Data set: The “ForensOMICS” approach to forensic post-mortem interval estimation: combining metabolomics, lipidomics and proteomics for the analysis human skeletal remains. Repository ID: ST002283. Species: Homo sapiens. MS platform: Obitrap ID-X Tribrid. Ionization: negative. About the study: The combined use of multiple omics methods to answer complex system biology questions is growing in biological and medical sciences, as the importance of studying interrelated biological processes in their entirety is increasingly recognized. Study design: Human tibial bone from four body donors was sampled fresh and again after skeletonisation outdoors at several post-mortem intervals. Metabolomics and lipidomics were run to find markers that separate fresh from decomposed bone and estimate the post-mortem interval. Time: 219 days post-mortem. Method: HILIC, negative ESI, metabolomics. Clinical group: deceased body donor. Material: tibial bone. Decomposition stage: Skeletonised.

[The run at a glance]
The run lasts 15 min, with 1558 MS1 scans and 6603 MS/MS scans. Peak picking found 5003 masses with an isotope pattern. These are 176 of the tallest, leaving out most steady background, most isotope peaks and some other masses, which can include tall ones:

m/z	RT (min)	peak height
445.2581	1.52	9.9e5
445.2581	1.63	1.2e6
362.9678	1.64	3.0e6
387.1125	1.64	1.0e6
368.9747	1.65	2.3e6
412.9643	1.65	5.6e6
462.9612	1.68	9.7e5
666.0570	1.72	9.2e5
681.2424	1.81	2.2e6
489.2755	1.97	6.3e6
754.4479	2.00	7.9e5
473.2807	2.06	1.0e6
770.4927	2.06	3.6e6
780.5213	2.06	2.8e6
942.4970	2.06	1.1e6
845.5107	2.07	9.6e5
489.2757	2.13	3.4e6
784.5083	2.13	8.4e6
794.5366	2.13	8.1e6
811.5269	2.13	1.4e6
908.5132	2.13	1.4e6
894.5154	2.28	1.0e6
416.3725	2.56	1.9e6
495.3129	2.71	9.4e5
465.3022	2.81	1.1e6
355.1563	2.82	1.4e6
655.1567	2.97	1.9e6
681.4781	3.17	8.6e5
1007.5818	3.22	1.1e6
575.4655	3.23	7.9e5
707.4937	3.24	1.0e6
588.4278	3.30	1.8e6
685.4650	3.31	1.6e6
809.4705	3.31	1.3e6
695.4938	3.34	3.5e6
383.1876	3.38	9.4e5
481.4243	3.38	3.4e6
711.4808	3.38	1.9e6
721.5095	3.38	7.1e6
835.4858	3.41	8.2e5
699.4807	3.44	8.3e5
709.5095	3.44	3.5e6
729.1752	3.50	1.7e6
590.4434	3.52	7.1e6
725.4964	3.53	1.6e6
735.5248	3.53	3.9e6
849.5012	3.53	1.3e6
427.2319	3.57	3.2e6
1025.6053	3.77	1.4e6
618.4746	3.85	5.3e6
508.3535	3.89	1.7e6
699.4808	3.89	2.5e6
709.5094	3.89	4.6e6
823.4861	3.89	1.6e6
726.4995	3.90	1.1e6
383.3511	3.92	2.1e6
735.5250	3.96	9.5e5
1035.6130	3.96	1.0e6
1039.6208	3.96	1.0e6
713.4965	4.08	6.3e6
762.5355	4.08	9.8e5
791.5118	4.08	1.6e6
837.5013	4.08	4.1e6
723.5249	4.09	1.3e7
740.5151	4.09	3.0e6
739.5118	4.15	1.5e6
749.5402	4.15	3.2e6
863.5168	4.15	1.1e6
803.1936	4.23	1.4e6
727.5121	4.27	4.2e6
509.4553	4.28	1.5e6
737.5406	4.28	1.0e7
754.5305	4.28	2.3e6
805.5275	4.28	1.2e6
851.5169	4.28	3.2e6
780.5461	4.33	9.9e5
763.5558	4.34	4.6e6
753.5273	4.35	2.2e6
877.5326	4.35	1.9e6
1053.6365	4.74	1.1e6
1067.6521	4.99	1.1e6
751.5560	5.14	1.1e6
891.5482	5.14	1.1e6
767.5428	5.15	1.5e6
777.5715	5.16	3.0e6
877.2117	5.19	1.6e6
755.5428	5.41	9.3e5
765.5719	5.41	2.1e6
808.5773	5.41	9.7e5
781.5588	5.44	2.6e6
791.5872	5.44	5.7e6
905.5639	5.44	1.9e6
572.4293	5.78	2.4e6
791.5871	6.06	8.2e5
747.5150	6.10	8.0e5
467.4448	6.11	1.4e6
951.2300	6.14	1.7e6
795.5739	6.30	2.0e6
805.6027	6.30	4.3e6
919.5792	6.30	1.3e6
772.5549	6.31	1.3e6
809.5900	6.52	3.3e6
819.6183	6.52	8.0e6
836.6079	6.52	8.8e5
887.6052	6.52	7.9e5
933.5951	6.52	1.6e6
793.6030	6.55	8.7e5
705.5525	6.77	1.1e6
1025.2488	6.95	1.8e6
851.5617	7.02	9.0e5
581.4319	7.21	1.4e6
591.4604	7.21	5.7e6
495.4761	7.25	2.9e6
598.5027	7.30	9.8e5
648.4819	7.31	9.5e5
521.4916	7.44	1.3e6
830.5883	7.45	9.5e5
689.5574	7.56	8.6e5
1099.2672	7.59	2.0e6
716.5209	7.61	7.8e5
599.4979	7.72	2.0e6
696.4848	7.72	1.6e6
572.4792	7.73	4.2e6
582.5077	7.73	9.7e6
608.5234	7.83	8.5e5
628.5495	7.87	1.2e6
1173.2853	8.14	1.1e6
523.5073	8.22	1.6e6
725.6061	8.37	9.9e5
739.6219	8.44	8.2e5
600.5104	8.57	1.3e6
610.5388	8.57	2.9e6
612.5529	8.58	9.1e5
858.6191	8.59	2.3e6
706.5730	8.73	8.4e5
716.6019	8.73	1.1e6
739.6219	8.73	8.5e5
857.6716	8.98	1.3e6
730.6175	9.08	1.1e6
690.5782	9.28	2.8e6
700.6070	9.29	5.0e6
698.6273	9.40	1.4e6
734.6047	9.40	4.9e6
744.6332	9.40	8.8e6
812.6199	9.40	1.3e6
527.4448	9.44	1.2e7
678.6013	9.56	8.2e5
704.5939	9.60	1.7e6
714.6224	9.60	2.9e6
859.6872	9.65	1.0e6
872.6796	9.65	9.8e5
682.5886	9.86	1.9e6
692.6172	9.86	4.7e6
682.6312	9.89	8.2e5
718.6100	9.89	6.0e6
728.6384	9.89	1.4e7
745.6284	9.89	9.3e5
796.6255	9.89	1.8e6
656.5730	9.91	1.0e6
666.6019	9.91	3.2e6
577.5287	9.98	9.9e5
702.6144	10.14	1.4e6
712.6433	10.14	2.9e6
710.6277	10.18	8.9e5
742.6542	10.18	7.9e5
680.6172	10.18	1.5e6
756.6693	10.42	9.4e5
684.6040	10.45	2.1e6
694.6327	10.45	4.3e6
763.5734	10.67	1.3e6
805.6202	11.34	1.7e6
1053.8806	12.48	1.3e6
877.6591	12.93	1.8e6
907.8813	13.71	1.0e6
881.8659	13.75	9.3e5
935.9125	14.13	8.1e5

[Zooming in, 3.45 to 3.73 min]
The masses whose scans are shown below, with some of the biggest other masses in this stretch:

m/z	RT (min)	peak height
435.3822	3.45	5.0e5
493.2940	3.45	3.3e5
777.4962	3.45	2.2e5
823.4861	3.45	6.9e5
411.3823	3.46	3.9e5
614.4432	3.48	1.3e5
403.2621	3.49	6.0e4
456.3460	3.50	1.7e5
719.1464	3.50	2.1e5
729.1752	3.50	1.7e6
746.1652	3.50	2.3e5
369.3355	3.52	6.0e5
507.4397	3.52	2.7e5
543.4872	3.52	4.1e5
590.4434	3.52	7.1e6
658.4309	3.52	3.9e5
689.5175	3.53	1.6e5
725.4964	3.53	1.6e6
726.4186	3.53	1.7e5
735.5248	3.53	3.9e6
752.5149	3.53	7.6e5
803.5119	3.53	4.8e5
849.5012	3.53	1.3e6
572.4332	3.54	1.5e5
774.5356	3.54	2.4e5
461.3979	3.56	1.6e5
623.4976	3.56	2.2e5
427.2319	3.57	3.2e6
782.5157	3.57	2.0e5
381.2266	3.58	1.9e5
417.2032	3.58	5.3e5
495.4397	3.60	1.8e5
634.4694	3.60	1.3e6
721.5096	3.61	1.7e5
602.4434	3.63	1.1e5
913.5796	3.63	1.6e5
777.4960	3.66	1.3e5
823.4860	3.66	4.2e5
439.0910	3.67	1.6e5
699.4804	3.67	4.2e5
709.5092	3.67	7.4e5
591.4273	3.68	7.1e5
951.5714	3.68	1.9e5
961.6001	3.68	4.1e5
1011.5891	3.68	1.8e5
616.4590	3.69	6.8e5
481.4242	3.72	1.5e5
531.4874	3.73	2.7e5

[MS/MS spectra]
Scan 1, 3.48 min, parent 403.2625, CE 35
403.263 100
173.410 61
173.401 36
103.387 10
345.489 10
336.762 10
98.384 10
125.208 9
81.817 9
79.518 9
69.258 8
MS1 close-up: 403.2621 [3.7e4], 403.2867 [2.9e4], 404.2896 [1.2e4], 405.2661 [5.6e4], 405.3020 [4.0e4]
Ion formula C28H35O2-; adduct and structure open. A better scan would help confirm this. Some main peaks are unassigned, so the spectrum may be mixed.

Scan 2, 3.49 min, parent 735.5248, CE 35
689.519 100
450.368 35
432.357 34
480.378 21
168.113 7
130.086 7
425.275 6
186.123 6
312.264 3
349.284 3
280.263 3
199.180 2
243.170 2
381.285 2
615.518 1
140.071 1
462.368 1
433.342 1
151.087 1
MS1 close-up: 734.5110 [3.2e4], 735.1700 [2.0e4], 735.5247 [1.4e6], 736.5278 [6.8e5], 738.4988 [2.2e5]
Ion formula probably C40H71N4O8-.
Peak formulas, by exact mass: 130.086 = C6H12NO2-; 168.113 = C8H14N3O-; 186.123 = C8H16N3O2-; 425.275 = C21H37N4O5-; 432.357 = C26H46N3O2-; 450.368 = C26H48N3O3-; 689.519 = C39H69N4O6-

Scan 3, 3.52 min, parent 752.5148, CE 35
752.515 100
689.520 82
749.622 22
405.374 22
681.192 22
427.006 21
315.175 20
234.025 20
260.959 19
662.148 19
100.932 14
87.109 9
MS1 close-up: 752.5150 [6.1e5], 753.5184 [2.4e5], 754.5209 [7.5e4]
Appears at about the same time as scan 2, and the two masses fit one molecule, C39H70N4O6, as [M+HCOO]- there and [M+NO3]- here. Going by this scan only: Formula candidates: C38H74NO13- 0.30. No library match.

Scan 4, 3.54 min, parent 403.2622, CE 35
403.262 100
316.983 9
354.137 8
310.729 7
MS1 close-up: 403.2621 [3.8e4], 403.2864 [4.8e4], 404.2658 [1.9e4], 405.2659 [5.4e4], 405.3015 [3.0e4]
Ion formula C28H35O2-; adduct and structure open. A better scan would help confirm this. The spectrum may be mixed.

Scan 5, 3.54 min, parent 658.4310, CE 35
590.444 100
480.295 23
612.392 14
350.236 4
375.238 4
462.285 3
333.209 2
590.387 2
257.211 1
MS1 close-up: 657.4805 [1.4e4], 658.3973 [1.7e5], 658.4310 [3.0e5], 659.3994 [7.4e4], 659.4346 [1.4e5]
Tentatively CC(C)CCCCCCCCCCCC(O)C(CS(=O)(=O)O)NC(=O)C(O)CCCCCCCCCCC(C)C or a related isomer (C32H65NO6S, [M-H+HCOONa]-). Likely class: Fatty Acyls. Another ion of the same compound would help confirm this.
Peak formulas, by exact mass: 612.392 = C31H59NNaO7S-

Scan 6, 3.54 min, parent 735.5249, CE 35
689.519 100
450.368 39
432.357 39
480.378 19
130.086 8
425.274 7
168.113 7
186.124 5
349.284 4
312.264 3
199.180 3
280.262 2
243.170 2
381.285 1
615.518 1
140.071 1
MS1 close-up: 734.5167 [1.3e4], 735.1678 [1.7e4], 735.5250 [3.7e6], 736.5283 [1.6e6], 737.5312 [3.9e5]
Ion formula probably C40H71N4O8-.
Peak formulas, by exact mass: 130.086 = C6H12NO2-; 168.113 = C8H14N3O-; 186.124 = C8H16N3O2-; 425.274 = C21H37N4O5-; 432.357 = C26H46N3O2-; 450.368 = C26H48N3O3-; 689.519 = C39H69N4O6-

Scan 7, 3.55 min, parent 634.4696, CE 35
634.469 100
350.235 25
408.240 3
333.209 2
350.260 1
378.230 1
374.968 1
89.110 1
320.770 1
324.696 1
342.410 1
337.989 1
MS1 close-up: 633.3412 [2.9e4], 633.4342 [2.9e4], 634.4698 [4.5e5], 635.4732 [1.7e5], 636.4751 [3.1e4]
Ion formula probably C34H68NO7S-. Likely class: Fatty Acyls.
Peak formulas, by exact mass: 350.235 = C17H36NO4S-; 378.230 = C18H36NO5S-; 408.240 = C19H38NO6S-; 634.469 = C34H68NO7S- precursor

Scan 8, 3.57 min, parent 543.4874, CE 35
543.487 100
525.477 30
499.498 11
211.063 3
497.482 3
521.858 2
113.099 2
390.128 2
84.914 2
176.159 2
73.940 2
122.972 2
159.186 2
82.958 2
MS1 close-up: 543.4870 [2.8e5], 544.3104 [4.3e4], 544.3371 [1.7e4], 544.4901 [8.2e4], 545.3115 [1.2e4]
Neutral losses: H2O to 525.477, CO2 to 499.498. Formula candidates: C35H63N2O2- 0.86. Under C35H63N2O2-: peaks explained: 525.477 C35H61N2O-, 499.498 C34H63N2-, 497.482 C34H61N2-, 159.186 C9H23N2-. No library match.

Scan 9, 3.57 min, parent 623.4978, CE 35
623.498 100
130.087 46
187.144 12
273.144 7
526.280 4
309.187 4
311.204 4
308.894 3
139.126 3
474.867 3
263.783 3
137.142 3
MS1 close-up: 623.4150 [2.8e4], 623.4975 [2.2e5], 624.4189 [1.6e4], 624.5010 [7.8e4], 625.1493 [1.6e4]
Formula candidates: C36H67N2O6- 0.35. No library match.

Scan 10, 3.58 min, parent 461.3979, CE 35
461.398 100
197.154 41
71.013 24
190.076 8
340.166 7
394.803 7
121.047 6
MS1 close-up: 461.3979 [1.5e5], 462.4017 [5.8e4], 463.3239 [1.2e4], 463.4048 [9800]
Ion formula C30H53O3-; adduct and structure open. A better scan would help confirm this.
Peak formulas, by exact mass: 71.013 = C3H3O2-; 197.154 = C12H21O2-; 461.398 = C30H53O3- precursor

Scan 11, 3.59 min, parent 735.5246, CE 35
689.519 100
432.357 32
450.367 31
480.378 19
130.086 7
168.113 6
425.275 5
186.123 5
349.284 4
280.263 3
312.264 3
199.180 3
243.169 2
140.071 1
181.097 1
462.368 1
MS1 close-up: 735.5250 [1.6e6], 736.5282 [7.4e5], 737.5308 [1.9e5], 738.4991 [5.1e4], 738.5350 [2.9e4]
Ion formula probably C40H71N4O8-.
Peak formulas, by exact mass: 130.086 = C6H12NO2-; 168.113 = C8H14N3O-; 186.123 = C8H16N3O2-; 425.275 = C21H37N4O5-; 432.357 = C26H46N3O2-; 450.367 = C26H48N3O3-; 689.519 = C39H69N4O6-

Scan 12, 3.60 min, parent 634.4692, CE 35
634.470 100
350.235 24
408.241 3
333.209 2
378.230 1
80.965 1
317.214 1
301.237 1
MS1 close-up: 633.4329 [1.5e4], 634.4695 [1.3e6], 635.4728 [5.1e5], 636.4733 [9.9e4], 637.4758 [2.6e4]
Ion formula probably C34H68NO7S-. Likely class: Fatty Acyls.
Peak formulas, by exact mass: 350.235 = C17H36NO4S-; 408.241 = C19H38NO6S-; 634.470 = C34H68NO7S- precursor

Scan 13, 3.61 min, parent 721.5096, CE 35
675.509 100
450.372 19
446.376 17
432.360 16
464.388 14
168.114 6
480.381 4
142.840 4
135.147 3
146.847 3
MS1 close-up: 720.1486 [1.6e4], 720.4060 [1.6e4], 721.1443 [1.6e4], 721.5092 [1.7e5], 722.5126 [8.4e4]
Ion formula probably C39H69N4O8-. A better scan would help confirm this.
Peak formulas, by exact mass: 168.114 = C8H14N3O-; 432.360 = C26H46N3O2-; 446.376 = C27H48N3O2-; 675.509 = C38H67N4O6-

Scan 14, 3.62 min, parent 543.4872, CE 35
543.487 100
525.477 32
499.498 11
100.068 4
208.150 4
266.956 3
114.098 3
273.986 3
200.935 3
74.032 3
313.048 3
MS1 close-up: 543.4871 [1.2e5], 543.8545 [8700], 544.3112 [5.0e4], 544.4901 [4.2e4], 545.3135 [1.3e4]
Neutral losses: H2O to 525.477, CO2 to 499.498. Formula candidates: C35H63N2O2- 0.88. Under C35H63N2O2-: fragment formulas: 525.477 C35H61N2O-, 499.498 C34H63N2-. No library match.

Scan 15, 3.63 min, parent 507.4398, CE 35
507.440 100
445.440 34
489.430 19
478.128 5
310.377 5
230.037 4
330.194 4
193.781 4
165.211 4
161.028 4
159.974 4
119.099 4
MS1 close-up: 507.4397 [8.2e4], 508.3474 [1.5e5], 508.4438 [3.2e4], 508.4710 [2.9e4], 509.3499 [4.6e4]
Ion formula probably C32H59O4-.
Peak formulas, by exact mass: 445.440 = C31H57O-; 489.430 = C32H57O3-; 507.440 = C32H59O4- precursor

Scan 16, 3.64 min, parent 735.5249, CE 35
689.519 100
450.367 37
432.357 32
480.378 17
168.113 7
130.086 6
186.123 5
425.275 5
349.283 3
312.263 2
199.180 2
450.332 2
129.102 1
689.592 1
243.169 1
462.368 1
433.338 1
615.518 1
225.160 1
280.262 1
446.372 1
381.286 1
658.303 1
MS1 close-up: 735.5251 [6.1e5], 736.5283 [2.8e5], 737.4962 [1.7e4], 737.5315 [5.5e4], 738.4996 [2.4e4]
Ion formula probably C40H71N4O8-.
Peak formulas, by exact mass: 130.086 = C6H12NO2-; 168.113 = C8H14N3O-; 186.123 = C8H16N3O2-; 425.275 = C21H37N4O5-; 432.357 = C26H46N3O2-; 450.367 = C26H48N3O3-; 480.378 = C27H50N3O4-; 689.519 = C39H69N4O6-

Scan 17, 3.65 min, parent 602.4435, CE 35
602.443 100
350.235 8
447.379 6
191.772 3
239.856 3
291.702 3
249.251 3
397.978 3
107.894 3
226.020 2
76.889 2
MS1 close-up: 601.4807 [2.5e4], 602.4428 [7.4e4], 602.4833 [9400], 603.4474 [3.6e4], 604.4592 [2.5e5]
Ion formula probably C33H64NO6S-. A better scan would help confirm this.

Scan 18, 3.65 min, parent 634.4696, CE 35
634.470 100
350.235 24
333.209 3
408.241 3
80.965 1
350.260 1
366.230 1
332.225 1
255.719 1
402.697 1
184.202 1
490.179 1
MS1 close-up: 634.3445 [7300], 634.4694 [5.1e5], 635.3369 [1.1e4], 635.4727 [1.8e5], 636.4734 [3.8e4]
Ion formula probably C34H68NO7S-. Likely class: Fatty Acyls.
Peak formulas, by exact mass: 80.965 = HO3S-; 333.209 = C17H33O4S-; 350.235 = C17H36NO4S-; 408.241 = C19H38NO6S-; 634.470 = C34H68NO7S- precursor

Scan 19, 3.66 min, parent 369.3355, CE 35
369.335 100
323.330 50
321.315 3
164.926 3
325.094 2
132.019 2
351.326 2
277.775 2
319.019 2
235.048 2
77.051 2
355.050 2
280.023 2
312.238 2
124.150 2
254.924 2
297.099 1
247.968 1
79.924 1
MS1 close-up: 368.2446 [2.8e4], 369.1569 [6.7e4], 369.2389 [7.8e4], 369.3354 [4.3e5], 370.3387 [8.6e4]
Ion formula C23H45O3-; adduct and structure open. Likely class: Fatty Acyls. A better scan would help confirm this.
Peak formulas, by exact mass: 321.315 = C22H41O-; 323.330 = C22H43O-; 369.335 = C23H45O3- precursor

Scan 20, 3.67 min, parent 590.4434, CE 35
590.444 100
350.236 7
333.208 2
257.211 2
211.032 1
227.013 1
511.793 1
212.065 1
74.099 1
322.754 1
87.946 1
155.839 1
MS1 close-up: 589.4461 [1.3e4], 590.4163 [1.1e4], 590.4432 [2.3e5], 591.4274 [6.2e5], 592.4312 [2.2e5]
Appears at about the same time as scan 5, and the two masses fit one molecule, C32H65NO6S, as [M-H+HCOONa]- there and [M-H]- here. The ion is then C32H64NO6S-.
Peak formulas, by exact mass: 257.211 = C15H29O3-; 333.208 = C17H33O4S-; 350.236 = C17H36NO4S-; 590.444 = C32H64NO6S- precursor
Candidates for C32H65NO6S [M-H]-, with the chance of each: 38% CC(C)CCCCCCCCCCCC(O)C(CS(=O)(=O)O)NC(=O)C(O)CCCCCCCCCCC(C)C; 18% CCCCCCCCCCCCCCC(O)C(CS(=O)(=O)O)NC(=O)C(O)CCCCCCCCCCCCC; 44% not listed

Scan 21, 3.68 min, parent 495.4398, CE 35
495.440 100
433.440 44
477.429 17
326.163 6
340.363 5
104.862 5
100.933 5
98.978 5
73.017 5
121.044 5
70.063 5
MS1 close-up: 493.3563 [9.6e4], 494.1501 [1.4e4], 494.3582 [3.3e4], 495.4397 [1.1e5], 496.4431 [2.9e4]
Ion formula probably C31H59O4-.
Peak formulas, by exact mass: 433.440 = C30H57O-; 477.429 = C31H57O3-; 495.440 = C31H59O4- precursor
Candidates for C31H60O4 [M-H]-, with the chance of each: 10% 2,3-dihexyl-2-propan-2-ylhexadecanedioic acid, CCCCCCC(CCCCCCCCCCCCC(=O)O)C(CCCCCC)(C(=O)O)C(C)C; 4% hentriacontanedioic acid, O=C(O)CCCCCCCCCCCCCCCCCCCCCCCCCCCCCC(=O)O; 4% 2,2-diheptyl-4-methylhexadecanedioic acid, CCCCCCCC(CCCCCCC)(CC(C)CCCCCCCCCCCC(=O)O)C(=O)O; 3% 2,2-dihexyl-4-propan-2-ylhexadecanedioic acid, CCCCCCC(CCCCCC)(CC(CCCCCCCCCCCC(=O)O)C(C)C)C(=O)O; 79% not listed

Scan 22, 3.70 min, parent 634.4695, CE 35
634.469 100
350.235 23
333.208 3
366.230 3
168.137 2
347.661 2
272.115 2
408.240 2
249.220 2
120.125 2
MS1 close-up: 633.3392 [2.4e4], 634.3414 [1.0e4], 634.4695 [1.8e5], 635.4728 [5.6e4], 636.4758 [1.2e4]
Ion formula probably C34H68NO7S-. Likely class: Fatty Acyls.
Peak formulas, by exact mass: 168.137 = C10H18NO-; 249.220 = C17H29O-; 350.235 = C17H36NO4S-; 366.230 = C17H36NO5S-; 408.240 = C19H38NO6S-; 634.469 = C34H68NO7S- precursor

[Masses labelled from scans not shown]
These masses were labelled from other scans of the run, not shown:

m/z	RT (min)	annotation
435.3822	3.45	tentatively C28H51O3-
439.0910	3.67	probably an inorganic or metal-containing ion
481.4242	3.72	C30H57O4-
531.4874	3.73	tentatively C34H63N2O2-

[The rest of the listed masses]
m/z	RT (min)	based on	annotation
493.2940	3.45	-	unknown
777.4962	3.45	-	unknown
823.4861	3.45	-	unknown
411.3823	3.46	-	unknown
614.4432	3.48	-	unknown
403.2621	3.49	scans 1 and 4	probably C28H35O2- (the spectrum may be mixed)
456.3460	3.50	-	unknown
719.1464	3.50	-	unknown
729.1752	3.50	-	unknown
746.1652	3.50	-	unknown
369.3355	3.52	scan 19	probably C23H45O3-
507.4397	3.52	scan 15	tentatively C32H59O4-
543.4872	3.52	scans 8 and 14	unknown
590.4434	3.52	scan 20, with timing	probably [M-H]- of the molecule that gives 658.4309 (C32H65NO6S)
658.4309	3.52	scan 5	tentatively CC(C)CCCCCCCCCCCC(O)C(CS(=O)(=O)O)NC(=O)C(O)CCCCCCCCCCC(C)C or an isomer, C32H65NO6S [M-H+HCOONa]-
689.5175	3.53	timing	probably [M-H]- of the molecule that gives 735.5248 (tentatively C39H70N4O6)
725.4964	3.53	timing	probably [M+Cl]- of the molecule that gives 735.5248 (tentatively C39H70N4O6)
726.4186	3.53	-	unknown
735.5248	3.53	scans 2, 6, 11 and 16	tentatively C40H71N4O8-, which with 689.5175, 725.4964, 752.5149 and 803.5119 fits [M+HCOO]- of C39H70N4O6
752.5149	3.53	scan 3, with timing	probably [M+NO3]- of the molecule that gives 735.5248 (tentatively C39H70N4O6)
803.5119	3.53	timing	probably [M+HCOO+HCOONa]- of the molecule that gives 735.5248 (tentatively C39H70N4O6)
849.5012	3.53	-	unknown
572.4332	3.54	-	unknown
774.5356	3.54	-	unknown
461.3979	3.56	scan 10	probably C30H53O3-
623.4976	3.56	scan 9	unknown
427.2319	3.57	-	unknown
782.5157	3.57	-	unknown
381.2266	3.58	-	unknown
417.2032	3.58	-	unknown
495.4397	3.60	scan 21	tentatively C31H59O4-
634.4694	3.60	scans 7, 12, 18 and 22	tentatively C34H68NO7S-
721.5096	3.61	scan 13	tentatively C39H69N4O8-
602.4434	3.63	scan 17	tentatively C33H64NO6S-
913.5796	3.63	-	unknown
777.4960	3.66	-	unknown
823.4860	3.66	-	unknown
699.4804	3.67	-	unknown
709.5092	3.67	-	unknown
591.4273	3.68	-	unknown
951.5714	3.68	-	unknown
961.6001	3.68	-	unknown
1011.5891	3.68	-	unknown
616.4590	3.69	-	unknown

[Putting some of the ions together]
- At 3.52 min, 2 masses probably come from one molecule, tentatively CC(C)CCCCCCCCCCCC(O)C(CS(=O)(=O)O)NC(=O)C(O)CCCCCCCCCCC(C)C or an isomer (C32H65NO6S): 658.4309 [M-H+HCOONa]- and 590.4434 [M-H]-.
- At 3.53 min, 5 masses probably come from one molecule, C39H70N4O6: 735.5248 [M+HCOO]-, 689.5175 [M-H]-, 725.4964 [M+Cl]-, 752.5149 [M+NO3]- and 803.5119 [M+HCOO+HCOONa]-.